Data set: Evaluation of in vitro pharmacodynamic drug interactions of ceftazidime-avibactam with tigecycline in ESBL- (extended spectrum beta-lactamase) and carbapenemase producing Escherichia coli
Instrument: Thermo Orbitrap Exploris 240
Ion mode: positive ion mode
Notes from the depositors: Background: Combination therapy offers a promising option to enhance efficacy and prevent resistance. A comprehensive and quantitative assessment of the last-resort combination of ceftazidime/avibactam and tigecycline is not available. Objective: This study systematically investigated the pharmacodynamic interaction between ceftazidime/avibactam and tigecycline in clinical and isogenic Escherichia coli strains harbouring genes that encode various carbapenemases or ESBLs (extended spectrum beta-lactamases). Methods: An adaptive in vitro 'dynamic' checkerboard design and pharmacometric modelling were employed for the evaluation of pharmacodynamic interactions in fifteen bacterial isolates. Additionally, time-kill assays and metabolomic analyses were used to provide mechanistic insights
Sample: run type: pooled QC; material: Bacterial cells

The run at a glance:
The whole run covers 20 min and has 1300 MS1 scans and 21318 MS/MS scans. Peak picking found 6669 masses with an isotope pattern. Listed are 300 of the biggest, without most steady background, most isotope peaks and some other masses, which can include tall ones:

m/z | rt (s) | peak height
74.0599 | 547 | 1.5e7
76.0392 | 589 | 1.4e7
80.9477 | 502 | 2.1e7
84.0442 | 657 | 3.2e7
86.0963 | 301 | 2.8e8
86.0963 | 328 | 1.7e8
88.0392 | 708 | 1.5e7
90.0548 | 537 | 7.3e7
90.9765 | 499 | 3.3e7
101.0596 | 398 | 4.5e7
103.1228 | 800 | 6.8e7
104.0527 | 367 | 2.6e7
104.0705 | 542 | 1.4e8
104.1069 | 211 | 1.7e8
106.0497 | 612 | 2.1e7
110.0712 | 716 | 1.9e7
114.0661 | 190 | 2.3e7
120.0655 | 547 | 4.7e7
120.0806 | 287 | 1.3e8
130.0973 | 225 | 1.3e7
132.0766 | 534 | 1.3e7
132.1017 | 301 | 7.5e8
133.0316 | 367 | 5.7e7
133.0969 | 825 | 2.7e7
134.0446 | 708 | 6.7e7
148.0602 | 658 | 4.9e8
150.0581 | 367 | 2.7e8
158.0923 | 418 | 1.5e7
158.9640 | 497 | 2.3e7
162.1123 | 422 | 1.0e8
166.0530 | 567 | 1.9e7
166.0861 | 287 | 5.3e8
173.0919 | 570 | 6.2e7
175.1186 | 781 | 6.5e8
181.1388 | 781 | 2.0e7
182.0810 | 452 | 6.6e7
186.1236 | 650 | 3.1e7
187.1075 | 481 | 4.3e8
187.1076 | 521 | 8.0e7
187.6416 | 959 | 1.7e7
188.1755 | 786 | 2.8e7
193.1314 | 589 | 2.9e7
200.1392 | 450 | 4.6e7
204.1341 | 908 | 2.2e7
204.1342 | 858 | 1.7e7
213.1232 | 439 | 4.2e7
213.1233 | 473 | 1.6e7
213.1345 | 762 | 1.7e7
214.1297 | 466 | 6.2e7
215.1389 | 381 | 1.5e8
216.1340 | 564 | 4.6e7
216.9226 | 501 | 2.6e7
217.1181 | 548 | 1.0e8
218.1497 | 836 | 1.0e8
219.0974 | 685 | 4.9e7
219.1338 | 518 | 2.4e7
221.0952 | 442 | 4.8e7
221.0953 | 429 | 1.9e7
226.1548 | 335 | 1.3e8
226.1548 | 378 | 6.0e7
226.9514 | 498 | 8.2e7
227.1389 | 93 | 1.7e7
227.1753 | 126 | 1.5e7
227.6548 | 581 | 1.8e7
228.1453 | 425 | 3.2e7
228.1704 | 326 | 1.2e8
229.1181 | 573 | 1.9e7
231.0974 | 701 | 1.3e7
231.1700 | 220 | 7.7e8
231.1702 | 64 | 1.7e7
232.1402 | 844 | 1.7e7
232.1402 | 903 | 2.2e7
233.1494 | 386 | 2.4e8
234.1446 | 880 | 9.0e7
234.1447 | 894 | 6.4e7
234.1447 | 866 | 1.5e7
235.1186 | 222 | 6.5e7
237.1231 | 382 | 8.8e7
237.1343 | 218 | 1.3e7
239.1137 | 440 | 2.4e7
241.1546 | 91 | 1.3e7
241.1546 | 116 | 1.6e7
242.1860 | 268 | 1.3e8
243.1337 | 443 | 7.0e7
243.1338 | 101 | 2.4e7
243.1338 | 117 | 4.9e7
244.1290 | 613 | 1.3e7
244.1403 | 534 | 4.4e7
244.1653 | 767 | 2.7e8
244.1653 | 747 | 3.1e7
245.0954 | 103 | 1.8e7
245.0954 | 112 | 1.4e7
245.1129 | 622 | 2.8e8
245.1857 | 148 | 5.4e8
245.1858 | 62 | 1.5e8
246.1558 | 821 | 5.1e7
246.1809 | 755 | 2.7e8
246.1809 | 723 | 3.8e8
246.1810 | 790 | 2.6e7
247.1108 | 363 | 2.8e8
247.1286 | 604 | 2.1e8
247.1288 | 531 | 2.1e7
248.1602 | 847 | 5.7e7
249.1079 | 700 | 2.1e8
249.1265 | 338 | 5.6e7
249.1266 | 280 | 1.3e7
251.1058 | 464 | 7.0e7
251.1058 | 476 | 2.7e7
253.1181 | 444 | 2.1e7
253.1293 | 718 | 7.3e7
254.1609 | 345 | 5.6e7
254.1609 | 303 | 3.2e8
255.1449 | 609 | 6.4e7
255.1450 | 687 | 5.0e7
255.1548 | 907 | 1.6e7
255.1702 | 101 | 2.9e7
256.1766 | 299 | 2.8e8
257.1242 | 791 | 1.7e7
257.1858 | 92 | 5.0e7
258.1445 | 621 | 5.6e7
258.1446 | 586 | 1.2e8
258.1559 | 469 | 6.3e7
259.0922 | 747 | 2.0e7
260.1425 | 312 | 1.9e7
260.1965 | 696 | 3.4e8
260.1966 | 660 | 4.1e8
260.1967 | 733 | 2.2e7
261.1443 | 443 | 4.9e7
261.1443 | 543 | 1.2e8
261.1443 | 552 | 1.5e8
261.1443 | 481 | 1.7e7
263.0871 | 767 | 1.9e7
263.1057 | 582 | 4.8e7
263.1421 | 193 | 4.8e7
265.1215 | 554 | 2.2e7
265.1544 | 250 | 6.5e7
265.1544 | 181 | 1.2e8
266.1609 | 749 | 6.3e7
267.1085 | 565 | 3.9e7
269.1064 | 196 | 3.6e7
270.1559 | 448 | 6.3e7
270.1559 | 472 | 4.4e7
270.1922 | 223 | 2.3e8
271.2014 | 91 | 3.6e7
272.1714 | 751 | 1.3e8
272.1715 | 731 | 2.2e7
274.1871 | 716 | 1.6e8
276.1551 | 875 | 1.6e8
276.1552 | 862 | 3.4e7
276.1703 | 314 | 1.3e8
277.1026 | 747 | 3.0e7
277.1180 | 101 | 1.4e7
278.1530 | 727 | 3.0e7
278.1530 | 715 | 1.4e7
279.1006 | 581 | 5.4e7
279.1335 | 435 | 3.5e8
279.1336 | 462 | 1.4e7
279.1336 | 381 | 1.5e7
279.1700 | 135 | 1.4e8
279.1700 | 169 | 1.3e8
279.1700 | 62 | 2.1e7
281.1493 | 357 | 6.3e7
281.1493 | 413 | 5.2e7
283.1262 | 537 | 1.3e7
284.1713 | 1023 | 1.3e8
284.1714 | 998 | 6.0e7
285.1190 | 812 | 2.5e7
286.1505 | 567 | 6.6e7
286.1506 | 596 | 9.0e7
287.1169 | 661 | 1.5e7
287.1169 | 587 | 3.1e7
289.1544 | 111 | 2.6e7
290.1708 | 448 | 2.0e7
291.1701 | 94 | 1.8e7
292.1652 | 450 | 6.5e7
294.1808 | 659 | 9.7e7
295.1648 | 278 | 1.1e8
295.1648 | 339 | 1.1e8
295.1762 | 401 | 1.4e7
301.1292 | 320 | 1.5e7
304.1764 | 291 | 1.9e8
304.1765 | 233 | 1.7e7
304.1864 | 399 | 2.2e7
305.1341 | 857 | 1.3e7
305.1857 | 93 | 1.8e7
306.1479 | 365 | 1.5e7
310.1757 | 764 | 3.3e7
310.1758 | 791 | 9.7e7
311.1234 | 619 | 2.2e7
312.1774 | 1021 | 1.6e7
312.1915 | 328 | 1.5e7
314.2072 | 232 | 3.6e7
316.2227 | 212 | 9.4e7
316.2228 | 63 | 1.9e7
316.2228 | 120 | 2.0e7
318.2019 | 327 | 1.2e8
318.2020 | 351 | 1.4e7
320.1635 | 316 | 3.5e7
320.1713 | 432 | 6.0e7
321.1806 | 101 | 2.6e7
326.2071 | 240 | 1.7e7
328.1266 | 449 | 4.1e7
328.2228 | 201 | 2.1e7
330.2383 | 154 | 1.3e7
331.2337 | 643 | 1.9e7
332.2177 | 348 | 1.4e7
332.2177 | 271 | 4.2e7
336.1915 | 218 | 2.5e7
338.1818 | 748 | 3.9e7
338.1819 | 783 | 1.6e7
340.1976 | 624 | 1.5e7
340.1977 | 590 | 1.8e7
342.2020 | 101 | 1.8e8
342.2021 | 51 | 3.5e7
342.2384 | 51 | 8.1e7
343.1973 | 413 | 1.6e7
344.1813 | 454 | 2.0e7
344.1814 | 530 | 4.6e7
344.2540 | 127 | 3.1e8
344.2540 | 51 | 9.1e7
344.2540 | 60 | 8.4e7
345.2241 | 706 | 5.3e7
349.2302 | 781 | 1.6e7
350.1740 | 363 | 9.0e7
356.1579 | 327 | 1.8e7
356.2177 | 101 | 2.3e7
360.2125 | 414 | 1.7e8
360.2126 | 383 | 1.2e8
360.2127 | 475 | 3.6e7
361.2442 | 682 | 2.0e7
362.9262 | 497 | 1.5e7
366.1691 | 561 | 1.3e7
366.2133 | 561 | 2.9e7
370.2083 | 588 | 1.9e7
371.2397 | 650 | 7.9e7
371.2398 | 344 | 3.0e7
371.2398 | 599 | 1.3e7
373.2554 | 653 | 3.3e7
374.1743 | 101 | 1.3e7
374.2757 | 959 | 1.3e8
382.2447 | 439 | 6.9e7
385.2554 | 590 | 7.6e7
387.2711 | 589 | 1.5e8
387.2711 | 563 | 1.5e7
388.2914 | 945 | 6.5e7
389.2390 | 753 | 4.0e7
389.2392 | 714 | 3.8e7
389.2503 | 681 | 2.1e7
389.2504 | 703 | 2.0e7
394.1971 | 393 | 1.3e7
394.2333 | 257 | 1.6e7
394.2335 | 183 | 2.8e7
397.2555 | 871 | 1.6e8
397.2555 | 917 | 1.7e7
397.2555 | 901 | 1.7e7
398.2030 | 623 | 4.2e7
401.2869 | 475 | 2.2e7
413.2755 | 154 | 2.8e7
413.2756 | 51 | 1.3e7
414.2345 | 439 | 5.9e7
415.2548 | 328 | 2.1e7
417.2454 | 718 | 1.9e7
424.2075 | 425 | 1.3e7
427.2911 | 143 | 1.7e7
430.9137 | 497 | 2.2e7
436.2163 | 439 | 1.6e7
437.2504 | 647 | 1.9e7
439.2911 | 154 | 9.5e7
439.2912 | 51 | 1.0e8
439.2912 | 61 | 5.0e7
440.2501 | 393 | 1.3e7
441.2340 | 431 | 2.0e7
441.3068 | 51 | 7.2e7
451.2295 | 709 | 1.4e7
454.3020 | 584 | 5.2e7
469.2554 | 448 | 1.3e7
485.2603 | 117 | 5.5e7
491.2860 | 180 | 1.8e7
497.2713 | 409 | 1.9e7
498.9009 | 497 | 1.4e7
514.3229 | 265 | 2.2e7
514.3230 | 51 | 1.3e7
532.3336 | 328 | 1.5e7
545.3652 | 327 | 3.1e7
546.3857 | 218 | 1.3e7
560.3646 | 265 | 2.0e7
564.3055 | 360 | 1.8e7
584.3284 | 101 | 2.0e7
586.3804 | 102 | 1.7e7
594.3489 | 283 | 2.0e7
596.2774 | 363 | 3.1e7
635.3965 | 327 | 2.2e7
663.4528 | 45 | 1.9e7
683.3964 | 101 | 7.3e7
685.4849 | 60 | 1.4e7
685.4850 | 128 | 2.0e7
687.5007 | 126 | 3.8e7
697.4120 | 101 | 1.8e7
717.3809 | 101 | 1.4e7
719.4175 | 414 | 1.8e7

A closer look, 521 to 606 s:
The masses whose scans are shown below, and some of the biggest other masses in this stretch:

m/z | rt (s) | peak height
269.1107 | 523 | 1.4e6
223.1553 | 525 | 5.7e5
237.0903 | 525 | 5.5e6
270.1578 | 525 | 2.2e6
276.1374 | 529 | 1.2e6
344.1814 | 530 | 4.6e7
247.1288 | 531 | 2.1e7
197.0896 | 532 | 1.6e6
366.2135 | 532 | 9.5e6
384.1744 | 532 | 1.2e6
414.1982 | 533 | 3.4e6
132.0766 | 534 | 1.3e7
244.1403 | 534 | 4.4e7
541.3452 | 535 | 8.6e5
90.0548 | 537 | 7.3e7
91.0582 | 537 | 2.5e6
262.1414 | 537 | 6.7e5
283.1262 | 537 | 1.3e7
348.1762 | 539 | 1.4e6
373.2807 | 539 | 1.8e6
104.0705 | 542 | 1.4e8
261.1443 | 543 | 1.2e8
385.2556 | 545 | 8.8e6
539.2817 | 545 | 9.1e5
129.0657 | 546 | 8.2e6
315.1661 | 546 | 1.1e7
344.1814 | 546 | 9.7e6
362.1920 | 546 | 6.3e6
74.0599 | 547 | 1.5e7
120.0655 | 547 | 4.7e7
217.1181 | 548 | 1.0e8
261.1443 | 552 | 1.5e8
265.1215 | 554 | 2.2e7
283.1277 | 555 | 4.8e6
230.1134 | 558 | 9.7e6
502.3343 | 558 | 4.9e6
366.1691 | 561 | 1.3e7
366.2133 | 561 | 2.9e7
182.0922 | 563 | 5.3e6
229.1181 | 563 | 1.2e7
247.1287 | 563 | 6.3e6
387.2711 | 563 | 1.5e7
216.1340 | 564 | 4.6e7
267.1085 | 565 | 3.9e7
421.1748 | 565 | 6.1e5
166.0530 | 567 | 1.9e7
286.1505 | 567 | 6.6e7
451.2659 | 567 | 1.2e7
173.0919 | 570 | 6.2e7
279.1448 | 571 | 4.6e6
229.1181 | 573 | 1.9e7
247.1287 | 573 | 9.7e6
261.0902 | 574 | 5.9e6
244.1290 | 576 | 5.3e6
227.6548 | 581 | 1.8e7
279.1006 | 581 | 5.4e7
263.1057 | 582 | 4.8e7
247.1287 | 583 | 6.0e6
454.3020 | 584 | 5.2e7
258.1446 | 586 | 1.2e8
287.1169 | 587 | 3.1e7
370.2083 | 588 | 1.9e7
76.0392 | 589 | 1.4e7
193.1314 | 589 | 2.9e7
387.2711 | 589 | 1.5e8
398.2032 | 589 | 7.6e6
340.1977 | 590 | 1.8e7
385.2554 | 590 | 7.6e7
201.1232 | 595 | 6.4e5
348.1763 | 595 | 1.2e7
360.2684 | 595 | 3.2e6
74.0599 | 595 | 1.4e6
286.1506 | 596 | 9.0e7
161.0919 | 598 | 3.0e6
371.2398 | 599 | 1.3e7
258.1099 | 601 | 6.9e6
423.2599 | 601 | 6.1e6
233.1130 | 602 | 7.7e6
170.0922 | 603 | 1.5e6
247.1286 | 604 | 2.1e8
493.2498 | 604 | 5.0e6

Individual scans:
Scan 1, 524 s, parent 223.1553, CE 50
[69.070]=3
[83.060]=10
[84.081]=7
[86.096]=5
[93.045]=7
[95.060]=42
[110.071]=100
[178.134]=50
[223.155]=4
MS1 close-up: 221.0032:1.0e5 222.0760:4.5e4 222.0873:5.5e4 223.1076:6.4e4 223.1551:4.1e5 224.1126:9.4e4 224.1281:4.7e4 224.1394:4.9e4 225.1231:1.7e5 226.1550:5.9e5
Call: Composition C11H19N4O+; not identified further.
Peak formulas, by exact mass: 83.060 C4H7N2+ | 84.081 C5H10N+ | 86.096 C5H12N+ | 93.045 C5H5N2+ | 95.060 C5H7N2+ | 110.071 C5H8N3+ | 178.134 C10H16N3+ (loss of CH3NO) | 223.155 C11H19N4O+ (precursor)

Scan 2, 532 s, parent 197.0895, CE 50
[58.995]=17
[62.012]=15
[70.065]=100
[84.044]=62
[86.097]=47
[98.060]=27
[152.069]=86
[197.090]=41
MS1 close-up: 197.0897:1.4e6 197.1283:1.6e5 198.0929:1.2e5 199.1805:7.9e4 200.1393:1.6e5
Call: Composition C7H14N2NaO3+; not identified further. This ion alone may not settle the call.
Peak formulas, by exact mass: 70.065 C4H8N+ | 84.044 C4H6NO+ | 86.097 C5H12N+ | 98.060 C5H8NO+ (loss of C2H6NNaO2) | 152.069 C6H11NNaO2+ (loss of CH3NO) | 197.090 C7H14N2NaO3+ (precursor)

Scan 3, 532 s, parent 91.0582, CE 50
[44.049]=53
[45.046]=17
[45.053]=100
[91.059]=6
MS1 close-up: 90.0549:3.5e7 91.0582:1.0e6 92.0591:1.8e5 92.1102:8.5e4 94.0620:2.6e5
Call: Composition C3H8NO2+; not identified further. The selected precursor is its M+1 isotope peak.

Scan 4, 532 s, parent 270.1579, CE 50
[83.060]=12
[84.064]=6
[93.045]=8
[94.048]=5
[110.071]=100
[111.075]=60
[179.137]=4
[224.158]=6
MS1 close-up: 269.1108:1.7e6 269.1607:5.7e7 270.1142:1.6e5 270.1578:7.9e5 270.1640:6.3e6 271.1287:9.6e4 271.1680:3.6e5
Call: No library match. Formula: undetermined. Fragments with one fitting formula: 110.071 C5H8N3+, 93.045 C5H5N2+, 83.060 C4H7N2+. The spectrum may be mixed.

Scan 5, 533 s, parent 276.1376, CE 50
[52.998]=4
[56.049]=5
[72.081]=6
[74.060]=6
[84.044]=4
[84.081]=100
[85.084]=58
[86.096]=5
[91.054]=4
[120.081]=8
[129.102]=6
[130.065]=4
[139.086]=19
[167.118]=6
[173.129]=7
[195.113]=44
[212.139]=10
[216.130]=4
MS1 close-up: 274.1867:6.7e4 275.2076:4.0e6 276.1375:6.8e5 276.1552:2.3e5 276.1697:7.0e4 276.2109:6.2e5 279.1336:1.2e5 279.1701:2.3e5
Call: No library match. Formula: undetermined. Fragments with one fitting formula: 173.129 C8H17N2O2+, 167.118 C9H15N2O+, 139.086 C7H11N2O+, 129.102 C6H13N2O+, 120.081 C8H10N+, 84.081 C5H10N+, 74.060 C3H8NO+, 72.081 C4H10N+, 56.049 C3H6N+. The spectrum may be mixed.

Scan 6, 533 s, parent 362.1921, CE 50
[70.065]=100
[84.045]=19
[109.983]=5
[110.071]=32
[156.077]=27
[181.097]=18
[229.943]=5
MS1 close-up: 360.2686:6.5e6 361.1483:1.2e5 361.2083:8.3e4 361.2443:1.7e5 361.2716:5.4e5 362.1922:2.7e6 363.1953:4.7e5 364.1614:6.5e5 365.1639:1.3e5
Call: Ion C15H28N3O7+, likely [M+H]+ of C15H27N3O7; structure open. A better scan would help confirm this.
Peak formulas, by exact mass: 70.065 C4H8N+ | 84.045 C4H6NO+ | 110.071 C5H8N3+ | 156.077 C6H10N3O2+ | 181.097 C9H13N2O2+
Possible structures for C15H27N3O7 [M+H]+ (probability): Thr-Glu-Ile, CCC(C)C(NC(=O)C(CCC(=O)O)NC(=O)C(N)C(C)O)C(=O)O 15% | Thr-Ile-Glu, CCC(C)C(NC(=O)C(N)C(C)O)C(=O)NC(CCC(=O)O)C(=O)O 3% | not listed 82%

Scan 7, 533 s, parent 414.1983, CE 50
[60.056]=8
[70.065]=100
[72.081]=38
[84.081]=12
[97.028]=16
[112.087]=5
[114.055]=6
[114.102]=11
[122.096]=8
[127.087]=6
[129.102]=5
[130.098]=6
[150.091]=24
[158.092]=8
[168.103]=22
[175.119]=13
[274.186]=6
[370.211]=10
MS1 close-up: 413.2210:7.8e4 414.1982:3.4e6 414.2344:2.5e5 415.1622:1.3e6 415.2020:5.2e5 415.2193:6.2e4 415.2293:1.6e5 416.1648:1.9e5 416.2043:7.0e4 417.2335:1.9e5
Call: Ion C17H28N5O7+, likely [M+H]+ of C17H27N5O7; structure open. A better scan would help confirm this.
Peak formulas, by exact mass: 70.065 C4H8N+ | 72.081 C4H10N+ | 84.081 C5H10N+ | 97.028 C5H5O2+ | 112.087 C5H10N3+ | 114.055 C5H8NO2+ | 114.102 C5H12N3+ | 122.096 C8H12N+ | 127.087 C6H11N2O+ | 129.102 C6H13N2O+ | 130.098 C5H12N3O+ | 150.091 C9H12NO+ | 158.092 C6H12N3O2+ | 168.103 C9H14NO2+ | 175.119 C6H15N4O2+
Possible structures for C17H27N5O7 [M+H]+ (probability): CC(NC(=O)C1CCCN1C(=O)CNC(=O)C1CC(O)CN1)C(=O)NCC(=O)O (in silico) 15% | not listed 85%

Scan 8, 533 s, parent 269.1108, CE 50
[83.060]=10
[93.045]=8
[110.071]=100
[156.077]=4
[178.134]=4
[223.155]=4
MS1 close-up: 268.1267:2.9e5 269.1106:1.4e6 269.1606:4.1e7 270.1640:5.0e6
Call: Composition C10H18N2NaO5+; not identified further. This ion alone may not settle the call. The spectrum may be mixed.

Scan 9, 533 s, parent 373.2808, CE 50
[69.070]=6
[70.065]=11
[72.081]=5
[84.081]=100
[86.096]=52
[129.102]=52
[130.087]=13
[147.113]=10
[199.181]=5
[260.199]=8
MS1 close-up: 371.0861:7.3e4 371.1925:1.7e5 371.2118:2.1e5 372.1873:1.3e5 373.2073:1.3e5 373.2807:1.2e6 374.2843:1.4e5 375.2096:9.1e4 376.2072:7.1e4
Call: Tentatively Leu-Lys-Leu, CC(C)CC(N)C(=O)NC(CCCCN)C(=O)NC(CC(C)C)C(=O)O or a related isomer (C18H36N4O4, [M+H]+).
Peak formulas, by exact mass: 69.070 C5H9+ | 70.065 C4H8N+ | 72.081 C4H10N+ | 84.081 C5H10N+ | 86.096 C5H12N+ | 129.102 C6H13N2O+ | 130.087 C6H12NO2+ | 147.113 C6H15N2O2+ | 199.181 C11H23N2O+

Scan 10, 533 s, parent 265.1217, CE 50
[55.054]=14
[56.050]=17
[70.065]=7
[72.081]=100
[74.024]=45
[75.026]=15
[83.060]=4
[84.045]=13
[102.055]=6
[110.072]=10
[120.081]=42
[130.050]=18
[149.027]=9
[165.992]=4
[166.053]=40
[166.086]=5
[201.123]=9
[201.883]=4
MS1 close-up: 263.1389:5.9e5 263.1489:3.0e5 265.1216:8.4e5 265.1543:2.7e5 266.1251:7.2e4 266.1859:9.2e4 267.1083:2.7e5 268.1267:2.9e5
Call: Tentatively CC(C)C(N)C(=O)NC(CC[S+](C)[O-])C(=O)O or a related isomer (C10H20N2O4S, [M+H]+).
Peak formulas, by exact mass: 55.054 C4H7+ | 56.050 C3H6N+ | 70.065 C4H8N+ | 72.081 C4H10N+ | 74.024 C2H4NO2+ | 83.060 C4H7N2+ | 84.045 C4H6NO+ | 102.055 C4H8NO2+ | 120.081 C8H10N+ | 130.050 C5H8NO3+ | 149.027 C5H9O3S+ | 166.053 C5H12NO3S+ (loss of C5H9NO) | 166.086 C9H12NO2+ | 201.123 C9H17N2O3+ (loss of CH4OS)

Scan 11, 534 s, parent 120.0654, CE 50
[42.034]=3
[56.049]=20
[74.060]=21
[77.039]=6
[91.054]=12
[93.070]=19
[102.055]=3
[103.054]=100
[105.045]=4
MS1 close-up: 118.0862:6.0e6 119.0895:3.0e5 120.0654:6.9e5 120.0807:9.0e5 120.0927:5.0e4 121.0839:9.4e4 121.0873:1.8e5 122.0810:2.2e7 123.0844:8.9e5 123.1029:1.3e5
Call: Composition C4H10NO3+; not identified further. The spectrum may be mixed.

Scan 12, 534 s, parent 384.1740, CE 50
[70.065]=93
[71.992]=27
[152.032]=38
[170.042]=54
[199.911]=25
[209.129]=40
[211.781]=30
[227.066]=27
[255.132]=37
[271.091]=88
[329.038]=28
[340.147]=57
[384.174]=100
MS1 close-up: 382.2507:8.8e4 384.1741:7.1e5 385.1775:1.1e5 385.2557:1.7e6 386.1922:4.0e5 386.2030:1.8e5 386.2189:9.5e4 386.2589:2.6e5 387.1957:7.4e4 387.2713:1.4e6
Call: Tentatively Thr-Ile-Glu, CCC(C)C(NC(=O)C(N)C(C)O)C(=O)NC(CCC(=O)O)C(=O)O or a related isomer (C15H27N3O7, [M+Na]+).
Peak formulas, by exact mass: 70.065 C4H8N+ | 152.032 C5H7NNaO3+ | 170.042 C5H9NNaO4+ | 209.129 C11H17N2O2+ | 227.066 C9H11N2O5+ | 255.132 C10H20N2NaO4+ | 340.147 C13H23N3NaO6+ (loss of C2H4O) | 384.174 C15H27N3NaO7+ (precursor)

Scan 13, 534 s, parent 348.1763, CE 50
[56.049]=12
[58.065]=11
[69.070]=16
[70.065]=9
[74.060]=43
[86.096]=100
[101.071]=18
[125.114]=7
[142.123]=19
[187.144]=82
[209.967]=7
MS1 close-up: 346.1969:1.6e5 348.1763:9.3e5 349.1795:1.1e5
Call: Tentatively Thr-Ile-Asp, CCC(C)C(NC(=O)C(N)C(C)O)C(=O)NC(CC(=O)O)C(=O)O or a related isomer (C14H25N3O7, [M+H]+).
Peak formulas, by exact mass: 56.049 C3H6N+ | 58.065 C3H8N+ | 69.070 C5H9+ | 70.065 C4H8N+ | 74.060 C3H8NO+ | 86.096 C5H12N+ | 101.071 C4H9N2O+ | 142.123 C8H16NO+ | 187.144 C9H19N2O2+

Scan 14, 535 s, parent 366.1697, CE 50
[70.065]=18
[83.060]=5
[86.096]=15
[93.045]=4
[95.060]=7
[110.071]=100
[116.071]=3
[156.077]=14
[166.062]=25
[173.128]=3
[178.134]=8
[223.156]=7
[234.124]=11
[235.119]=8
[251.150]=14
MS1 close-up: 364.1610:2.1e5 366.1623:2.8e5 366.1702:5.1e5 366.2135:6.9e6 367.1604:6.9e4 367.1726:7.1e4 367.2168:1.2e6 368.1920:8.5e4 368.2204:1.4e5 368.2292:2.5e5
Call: Ion C14H28N3O6S+, likely [M+H]+ of C14H27N3O6S; structure open. A better scan would help confirm this. The spectrum may be mixed.
Peak formulas, by exact mass: 70.065 C4H8N+ | 83.060 C4H7N2+ | 86.096 C5H12N+ | 95.060 C5H7N2+ | 110.071 C5H8N3+ | 156.077 C6H10N3O2+ | 166.062 C7H8N3O2+ | 178.134 C10H16N3+ | 234.124 C12H16N3O2+
Possible structures for C14H27N3O6S [M+H]+ (probability): CC(C)C(NC(=O)C(N)C(C)O)C(=O)NC(CCS(C)=O)C(=O)O (in silico) 14% | not listed 86%

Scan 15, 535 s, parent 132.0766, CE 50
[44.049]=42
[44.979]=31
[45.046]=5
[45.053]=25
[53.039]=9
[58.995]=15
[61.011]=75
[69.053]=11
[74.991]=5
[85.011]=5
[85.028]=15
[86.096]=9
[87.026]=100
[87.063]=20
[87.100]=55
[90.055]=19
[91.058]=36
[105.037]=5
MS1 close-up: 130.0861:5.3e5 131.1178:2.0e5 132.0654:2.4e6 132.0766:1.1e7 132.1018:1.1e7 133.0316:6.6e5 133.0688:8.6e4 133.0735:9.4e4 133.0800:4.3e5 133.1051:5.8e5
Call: Composition C4H10N3O2+; not identified further. A better scan would help confirm this. Much of the strong signal is not assigned to this ion. The spectrum may be mixed.

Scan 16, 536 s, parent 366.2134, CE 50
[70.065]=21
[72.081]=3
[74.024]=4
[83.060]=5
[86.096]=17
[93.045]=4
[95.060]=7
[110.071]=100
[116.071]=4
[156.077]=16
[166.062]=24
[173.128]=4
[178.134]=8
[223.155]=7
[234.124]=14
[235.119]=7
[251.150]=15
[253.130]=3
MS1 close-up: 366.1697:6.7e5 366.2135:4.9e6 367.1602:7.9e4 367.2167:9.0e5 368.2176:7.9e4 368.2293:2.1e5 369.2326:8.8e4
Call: Ion C17H28N5O4+, likely [M+H]+ of C17H27N5O4; structure open.
Peak formulas, by exact mass: 70.065 C4H8N+ | 74.024 C2H4NO2+ | 83.060 C4H7N2+ | 86.096 C5H12N+ | 95.060 C5H7N2+ | 110.071 C5H8N3+ | 156.077 C6H10N3O2+ | 166.062 C7H8N3O2+ | 178.134 C10H16N3+ | 223.155 C11H19N4O+ | 234.124 C12H16N3O2+ | 235.119 C11H15N4O2+ | 251.150 C12H19N4O2+
Possible structures for C17H27N5O4 [M+H]+ (probability): CC(C)CC(NC(=O)C(Cc1cnc[nH]1)NC(=O)C1CCCN1)C(=O)O 29% | CCC(C)C(NC(=O)C(Cc1cnc[nH]1)NC(=O)C1CCCN1)C(=O)O 14% | not listed 57%

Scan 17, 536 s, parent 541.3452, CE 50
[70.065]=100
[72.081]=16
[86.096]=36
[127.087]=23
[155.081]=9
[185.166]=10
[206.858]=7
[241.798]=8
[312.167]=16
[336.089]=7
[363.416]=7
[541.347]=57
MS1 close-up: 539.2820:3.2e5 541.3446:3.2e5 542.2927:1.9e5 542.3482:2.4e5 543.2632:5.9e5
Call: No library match. Formula: undetermined. Fragments with one fitting formula: 155.081 C7H11N2O2+, 127.087 C6H11N2O+, 86.096 C5H12N+, 72.081 C4H10N+, 70.065 C4H8N+.

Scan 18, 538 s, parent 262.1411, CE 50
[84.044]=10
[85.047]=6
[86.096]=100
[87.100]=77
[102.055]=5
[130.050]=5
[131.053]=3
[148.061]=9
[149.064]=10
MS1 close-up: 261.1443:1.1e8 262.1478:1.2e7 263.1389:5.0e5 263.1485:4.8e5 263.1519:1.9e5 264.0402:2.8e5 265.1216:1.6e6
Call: Composition C13H21NNaO3+; not identified further. This ion alone may not settle the call.
Peak formulas, by exact mass: 84.044 C4H6NO+ | 86.096 C5H12N+ | 102.055 C4H8NO2+ | 130.050 C5H8NO3+

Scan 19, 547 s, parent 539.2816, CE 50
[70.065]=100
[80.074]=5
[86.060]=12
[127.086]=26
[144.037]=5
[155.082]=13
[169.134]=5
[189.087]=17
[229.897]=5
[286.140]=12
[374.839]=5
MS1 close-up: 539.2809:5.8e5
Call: Ion C24H39N6O8+, likely [M+H]+ of C24H38N6O8; structure open.
Peak formulas, by exact mass: 70.065 C4H8N+ | 86.060 C4H8NO+ | 127.086 C6H11N2O+ | 155.082 C7H11N2O2+ | 169.134 C9H17N2O+ | 286.140 C12H20N3O5+

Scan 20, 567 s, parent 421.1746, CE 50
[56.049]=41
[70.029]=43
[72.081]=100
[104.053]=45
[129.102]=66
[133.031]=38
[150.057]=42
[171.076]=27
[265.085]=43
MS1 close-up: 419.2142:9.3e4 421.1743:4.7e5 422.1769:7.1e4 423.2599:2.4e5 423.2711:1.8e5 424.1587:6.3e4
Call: Ion C16H29N4O7S+, likely [M+H]+ of C16H28N4O7S; structure open.
Peak formulas, by exact mass: 56.049 C3H6N+ | 70.029 C3H4NO+ | 72.081 C4H10N+ | 104.053 C4H10NS+ | 129.102 C6H13N2O+ | 133.031 C5H9O2S+ | 150.057 C5H12NO2S+ | 171.076 C7H11N2O3+ | 265.085 C9H17N2O5S+
Possible structures for C16H28N4O7S [M+H]+ (probability): CSCCC(NC(=O)C(CC(=O)O)NC(=O)C(NC(=O)CN)C(C)C)C(=O)O (in silico) 10% | not listed 90%

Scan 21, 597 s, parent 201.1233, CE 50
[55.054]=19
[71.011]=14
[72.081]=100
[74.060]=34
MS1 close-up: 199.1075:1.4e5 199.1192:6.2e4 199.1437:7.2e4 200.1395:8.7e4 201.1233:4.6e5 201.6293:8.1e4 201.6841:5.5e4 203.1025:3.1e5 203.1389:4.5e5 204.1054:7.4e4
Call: Ion C9H17N2O3+, likely [M+H]+ of C9H16N2O3; structure open.
Peak formulas, by exact mass: 55.054 C4H7+ | 72.081 C4H10N+ | 74.060 C3H8NO+
Possible structures (probability): valylthreonine, CC(C)C(N)C(=O)NC(C(=O)O)C(C)O as [M+H-H2O]+ 15% | 3-[(1R)-1-hydroxyethyl]-6-propan-2-ylpiperazine-2,5-dione, CC(C)C1NC(=O)C(C(C)O)NC1=O as [M+H]+ 7% | not listed 78%

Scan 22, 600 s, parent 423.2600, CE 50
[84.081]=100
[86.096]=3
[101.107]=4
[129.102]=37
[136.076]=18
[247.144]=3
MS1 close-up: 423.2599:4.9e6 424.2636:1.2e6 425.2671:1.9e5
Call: Ion C21H35N4O5+, likely [M+H]+ of C21H34N4O5; structure open.
Peak formulas, by exact mass: 84.081 C5H10N+ | 129.102 C6H13N2O+ | 136.076 C8H10NO+

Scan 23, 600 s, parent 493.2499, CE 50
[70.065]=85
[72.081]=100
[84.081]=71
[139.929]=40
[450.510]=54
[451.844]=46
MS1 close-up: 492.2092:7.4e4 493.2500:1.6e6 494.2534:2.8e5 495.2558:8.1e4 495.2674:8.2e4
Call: Ion C20H37N4O10+, likely [2M+H]+ of C10H18N2O5; structure open. This ion alone may not settle the call.
Peak formulas, by exact mass: 70.065 C4H8N+ | 72.081 C4H10N+ | 84.081 C5H10N+

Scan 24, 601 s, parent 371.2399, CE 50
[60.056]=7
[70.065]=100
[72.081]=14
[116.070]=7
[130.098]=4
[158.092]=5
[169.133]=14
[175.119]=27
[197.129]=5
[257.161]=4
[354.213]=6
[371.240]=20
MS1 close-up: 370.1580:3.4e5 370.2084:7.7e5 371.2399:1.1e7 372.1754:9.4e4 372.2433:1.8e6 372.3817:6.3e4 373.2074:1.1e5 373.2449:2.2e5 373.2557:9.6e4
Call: Tentatively prolylvalylarginine, CC(C)C(NC(=O)C1CCCN1)C(=O)NC(CCCN=C(N)N)C(=O)O or a related isomer (C16H30N6O4, [M+H]+).
Peak formulas, by exact mass: 70.065 C4H8N+ | 72.081 C4H10N+ | 116.070 C5H10NO2+ | 158.092 C6H12N3O2+ | 169.133 C9H17N2O+ | 175.119 C6H15N4O2+ | 197.129 C10H17N2O2+ | 354.213 C16H28N5O4+ (loss of NH3) | 371.240 C16H31N6O4+ (precursor)

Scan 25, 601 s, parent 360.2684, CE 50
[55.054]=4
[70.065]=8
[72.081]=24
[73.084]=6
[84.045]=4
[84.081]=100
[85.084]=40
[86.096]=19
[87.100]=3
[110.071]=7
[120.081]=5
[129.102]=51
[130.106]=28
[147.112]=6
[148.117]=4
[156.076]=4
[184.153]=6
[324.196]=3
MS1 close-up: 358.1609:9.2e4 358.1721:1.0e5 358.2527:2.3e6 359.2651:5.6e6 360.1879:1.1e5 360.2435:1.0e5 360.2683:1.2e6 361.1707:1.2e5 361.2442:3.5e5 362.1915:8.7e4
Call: Ion C17H35N4O4+, likely [M+H]+ of C17H34N4O4; structure open. The selected precursor is its M+1 isotope peak.

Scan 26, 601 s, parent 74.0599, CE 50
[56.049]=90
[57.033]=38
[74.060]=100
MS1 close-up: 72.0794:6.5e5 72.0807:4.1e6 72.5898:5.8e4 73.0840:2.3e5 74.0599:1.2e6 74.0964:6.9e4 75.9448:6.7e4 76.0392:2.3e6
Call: Ion C3H8NO+, likely [M+H]+ of C3H7NO; structure open.
Peak formulas, by exact mass: 56.049 C3H6N+ (loss of H2O) | 57.033 C3H5O+ (loss of NH3) | 74.060 C3H8NO+ (precursor)
Possible structures for C3H7NO [M+H]+ (probability): Aminoacetone, CC(=O)CN 39% | Propanamide, CCC(N)=O 9% | 2-aminoprop-2-en-1-ol, C=C(N)CO 3% | not listed 49%

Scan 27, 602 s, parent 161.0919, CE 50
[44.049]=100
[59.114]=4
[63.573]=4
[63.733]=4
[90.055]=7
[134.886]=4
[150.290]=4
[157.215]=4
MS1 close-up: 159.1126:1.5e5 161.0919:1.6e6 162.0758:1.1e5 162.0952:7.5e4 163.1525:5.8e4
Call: Ion C6H13N2O3+, likely [M+H]+ of C6H12N2O3; structure open.
Peak formulas, by exact mass: 44.049 C2H6N+ | 90.055 C3H8NO2+ (loss of C3H5NO)
Possible structures for C6H12N2O3 [M+H]+ (probability): Daminozide, CN(C)NC(=O)CCC(=O)O 34% | not listed 66%

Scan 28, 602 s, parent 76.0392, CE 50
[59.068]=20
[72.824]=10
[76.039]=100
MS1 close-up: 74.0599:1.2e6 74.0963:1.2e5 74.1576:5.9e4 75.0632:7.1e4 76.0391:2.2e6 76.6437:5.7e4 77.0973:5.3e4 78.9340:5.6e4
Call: Tentative composition C2H6NO2+. A better scan would help confirm this.

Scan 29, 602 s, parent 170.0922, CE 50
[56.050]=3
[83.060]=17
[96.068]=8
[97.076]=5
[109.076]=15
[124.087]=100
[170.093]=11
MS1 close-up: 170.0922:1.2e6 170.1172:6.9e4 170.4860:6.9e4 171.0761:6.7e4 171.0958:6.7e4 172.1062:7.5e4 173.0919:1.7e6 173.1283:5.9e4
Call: Likely 1-Methyl-L-histidine, Cn1cnc(CC(N)C(=O)O)c1 (C7H11N3O2, [M+H]+).
Peak formulas, by exact mass: 83.060 C4H7N2+ from *c1cn(C)cn1 | 97.076 C5H9N2+ from *Cc1cn(C)cn1 | 109.076 C6H9N2+ (loss of CH3NO2) | 124.087 C6H10N3+ (loss of CH2O2) | 170.093 C7H12N3O2+ (precursor)
Possible structures for C7H11N3O2 [M+H]+ (probability): 1-Methyl-L-histidine, Cn1cnc(CC(N)C(=O)O)c1 88% | not listed 12%

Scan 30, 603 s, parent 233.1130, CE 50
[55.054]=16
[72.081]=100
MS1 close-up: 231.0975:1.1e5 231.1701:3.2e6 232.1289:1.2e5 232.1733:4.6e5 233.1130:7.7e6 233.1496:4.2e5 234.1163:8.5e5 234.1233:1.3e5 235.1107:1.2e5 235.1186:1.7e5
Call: Ion C9H17N2O5+, likely [M+H]+ of C9H16N2O5; structure open.
Peak formulas, by exact mass: 55.054 C4H7+ | 72.081 C4H10N+
Possible structures for C9H16N2O5 [M+H]+ (probability): H-val-asp-oh, CC(C)C(N)C(=O)NC(CC(=O)O)C(=O)O 46% | not listed 54%

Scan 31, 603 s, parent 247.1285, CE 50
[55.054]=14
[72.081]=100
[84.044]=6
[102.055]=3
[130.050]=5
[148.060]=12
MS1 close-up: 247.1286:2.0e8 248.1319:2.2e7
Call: Appears at about the same time as scan 23, and together they fit one molecule, C10H18N2O5, as [2M+H]+ there and [M+H]+ here. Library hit: Val-Glu; C10H18N2O5; [M+H]+; C(=O)(NC(CCC(=O)O)C(=O)O)C(N)C(C)C.
Peak formulas, by exact mass: 55.054 C4H7+ | 72.081 C4H10N+ valine immonium | 84.044 C4H6NO+ | 102.055 C4H8NO2+ | 130.050 C5H8NO3+ | 148.060 C5H10NO4+ from *NC(CCC(=O)O)C(=O)O

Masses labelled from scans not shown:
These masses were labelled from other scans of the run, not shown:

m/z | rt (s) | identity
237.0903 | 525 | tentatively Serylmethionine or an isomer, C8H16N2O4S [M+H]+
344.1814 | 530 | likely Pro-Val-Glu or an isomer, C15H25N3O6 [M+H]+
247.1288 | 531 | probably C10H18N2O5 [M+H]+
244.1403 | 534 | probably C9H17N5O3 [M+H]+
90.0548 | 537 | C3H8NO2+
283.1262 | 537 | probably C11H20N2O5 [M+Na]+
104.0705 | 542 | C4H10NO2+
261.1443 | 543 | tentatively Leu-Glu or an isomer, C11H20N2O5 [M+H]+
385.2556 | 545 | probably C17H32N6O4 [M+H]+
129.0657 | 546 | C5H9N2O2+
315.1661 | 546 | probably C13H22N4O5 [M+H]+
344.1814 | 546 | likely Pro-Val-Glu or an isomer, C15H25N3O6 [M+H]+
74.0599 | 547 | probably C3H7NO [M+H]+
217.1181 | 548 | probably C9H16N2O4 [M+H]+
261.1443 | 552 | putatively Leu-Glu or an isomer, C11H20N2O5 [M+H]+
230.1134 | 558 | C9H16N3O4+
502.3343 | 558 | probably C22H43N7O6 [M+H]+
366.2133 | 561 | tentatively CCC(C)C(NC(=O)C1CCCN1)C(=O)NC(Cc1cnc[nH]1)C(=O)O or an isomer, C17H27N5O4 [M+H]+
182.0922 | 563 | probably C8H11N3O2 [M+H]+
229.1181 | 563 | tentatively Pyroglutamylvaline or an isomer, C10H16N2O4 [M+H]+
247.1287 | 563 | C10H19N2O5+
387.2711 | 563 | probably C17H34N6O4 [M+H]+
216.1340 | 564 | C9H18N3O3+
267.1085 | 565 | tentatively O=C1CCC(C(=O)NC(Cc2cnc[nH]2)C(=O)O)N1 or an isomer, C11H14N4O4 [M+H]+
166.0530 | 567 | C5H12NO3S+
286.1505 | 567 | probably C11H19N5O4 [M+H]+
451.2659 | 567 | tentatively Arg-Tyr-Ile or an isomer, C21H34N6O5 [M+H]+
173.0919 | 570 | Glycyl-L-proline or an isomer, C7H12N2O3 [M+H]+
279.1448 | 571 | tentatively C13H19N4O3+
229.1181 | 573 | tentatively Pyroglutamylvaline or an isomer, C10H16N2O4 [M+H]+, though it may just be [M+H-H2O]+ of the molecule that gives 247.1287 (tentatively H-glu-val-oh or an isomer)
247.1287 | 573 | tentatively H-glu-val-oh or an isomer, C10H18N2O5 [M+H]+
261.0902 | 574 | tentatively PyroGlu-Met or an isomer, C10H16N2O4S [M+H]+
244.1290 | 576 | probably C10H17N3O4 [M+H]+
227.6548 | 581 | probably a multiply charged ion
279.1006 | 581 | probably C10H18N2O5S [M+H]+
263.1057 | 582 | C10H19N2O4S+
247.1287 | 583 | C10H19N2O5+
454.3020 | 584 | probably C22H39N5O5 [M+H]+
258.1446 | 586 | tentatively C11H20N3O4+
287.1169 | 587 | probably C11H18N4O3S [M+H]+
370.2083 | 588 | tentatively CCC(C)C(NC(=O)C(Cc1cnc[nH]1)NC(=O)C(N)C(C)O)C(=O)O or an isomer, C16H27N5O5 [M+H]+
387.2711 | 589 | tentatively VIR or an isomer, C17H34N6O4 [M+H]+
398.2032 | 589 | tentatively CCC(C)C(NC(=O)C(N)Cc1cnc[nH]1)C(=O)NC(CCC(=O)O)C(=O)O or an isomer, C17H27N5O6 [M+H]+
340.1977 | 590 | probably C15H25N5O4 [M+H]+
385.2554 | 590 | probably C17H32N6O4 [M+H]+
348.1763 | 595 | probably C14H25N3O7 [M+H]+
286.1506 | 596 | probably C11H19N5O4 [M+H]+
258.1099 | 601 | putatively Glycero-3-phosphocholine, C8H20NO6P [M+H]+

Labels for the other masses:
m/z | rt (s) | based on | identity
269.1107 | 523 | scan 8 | probably C10H18N2NaO5+ (the spectrum may be mixed)
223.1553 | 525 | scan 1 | C11H19N4O+
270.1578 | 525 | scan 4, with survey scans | probably an isotope peak of 269.1606
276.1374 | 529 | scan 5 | no label
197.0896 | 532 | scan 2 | probably C7H14N2NaO3+
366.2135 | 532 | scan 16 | probably C17H27N5O4 [M+H]+
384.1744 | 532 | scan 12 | tentatively Thr-Ile-Glu or an isomer, C15H27N3O7 [M+Na]+
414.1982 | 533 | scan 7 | probably C17H27N5O7 [M+H]+
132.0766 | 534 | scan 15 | probably C4H10N3O2+ (the spectrum may be mixed)
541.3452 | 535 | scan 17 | no label
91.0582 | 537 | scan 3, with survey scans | probably an isotope peak of 90.0548
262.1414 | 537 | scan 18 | probably C13H21NNaO3+
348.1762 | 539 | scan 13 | tentatively Thr-Ile-Asp or an isomer, C14H25N3O7 [M+H]+
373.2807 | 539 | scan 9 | tentatively Leu-Lys-Leu or an isomer, C18H36N4O4 [M+H]+
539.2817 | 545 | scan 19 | probably C24H38N6O8 [M+H]+
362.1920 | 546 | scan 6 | probably C15H27N3O7 [M+H]+
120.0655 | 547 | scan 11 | probably C4H10NO3+ (the spectrum may be mixed)
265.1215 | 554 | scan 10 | tentatively CC(C)C(N)C(=O)NC(CC[S+](C)[O-])C(=O)O or an isomer, C10H20N2O4S [M+H]+
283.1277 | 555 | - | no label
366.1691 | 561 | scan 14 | probably C14H27N3O6S [M+H]+ (the spectrum may be mixed)
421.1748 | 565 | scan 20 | probably C16H28N4O7S [M+H]+
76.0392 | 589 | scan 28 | tentatively C2H6NO2+
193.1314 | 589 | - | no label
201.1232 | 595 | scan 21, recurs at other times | probably C9H16N2O3 [M+H]+ (perhaps background, or a peak's tail)
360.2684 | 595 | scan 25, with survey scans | probably an isotope peak of 359.2650
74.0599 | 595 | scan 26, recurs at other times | probably C3H7NO [M+H]+ (perhaps background, or a peak's tail)
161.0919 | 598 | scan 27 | probably C6H12N2O3 [M+H]+
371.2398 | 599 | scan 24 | tentatively prolylvalylarginine or an isomer, C16H30N6O4 [M+H]+
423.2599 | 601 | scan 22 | probably C21H34N4O5 [M+H]+
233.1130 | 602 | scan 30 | probably C9H16N2O5 [M+H]+
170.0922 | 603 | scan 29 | likely 1-Methyl-L-histidine, C7H11N3O2 [M+H]+
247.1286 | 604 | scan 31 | putatively Val-Glu, C10H18N2O5 [M+H]+
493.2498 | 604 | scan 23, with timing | probably [2M+H]+ of the molecule that gives 247.1286 (putatively Val-Glu)

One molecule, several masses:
- At 604 s, 2 masses probably come from one molecule, putatively Val-Glu (C10H18N2O5): 247.1286 [M+H]+ and 493.2498 [2M+H]+.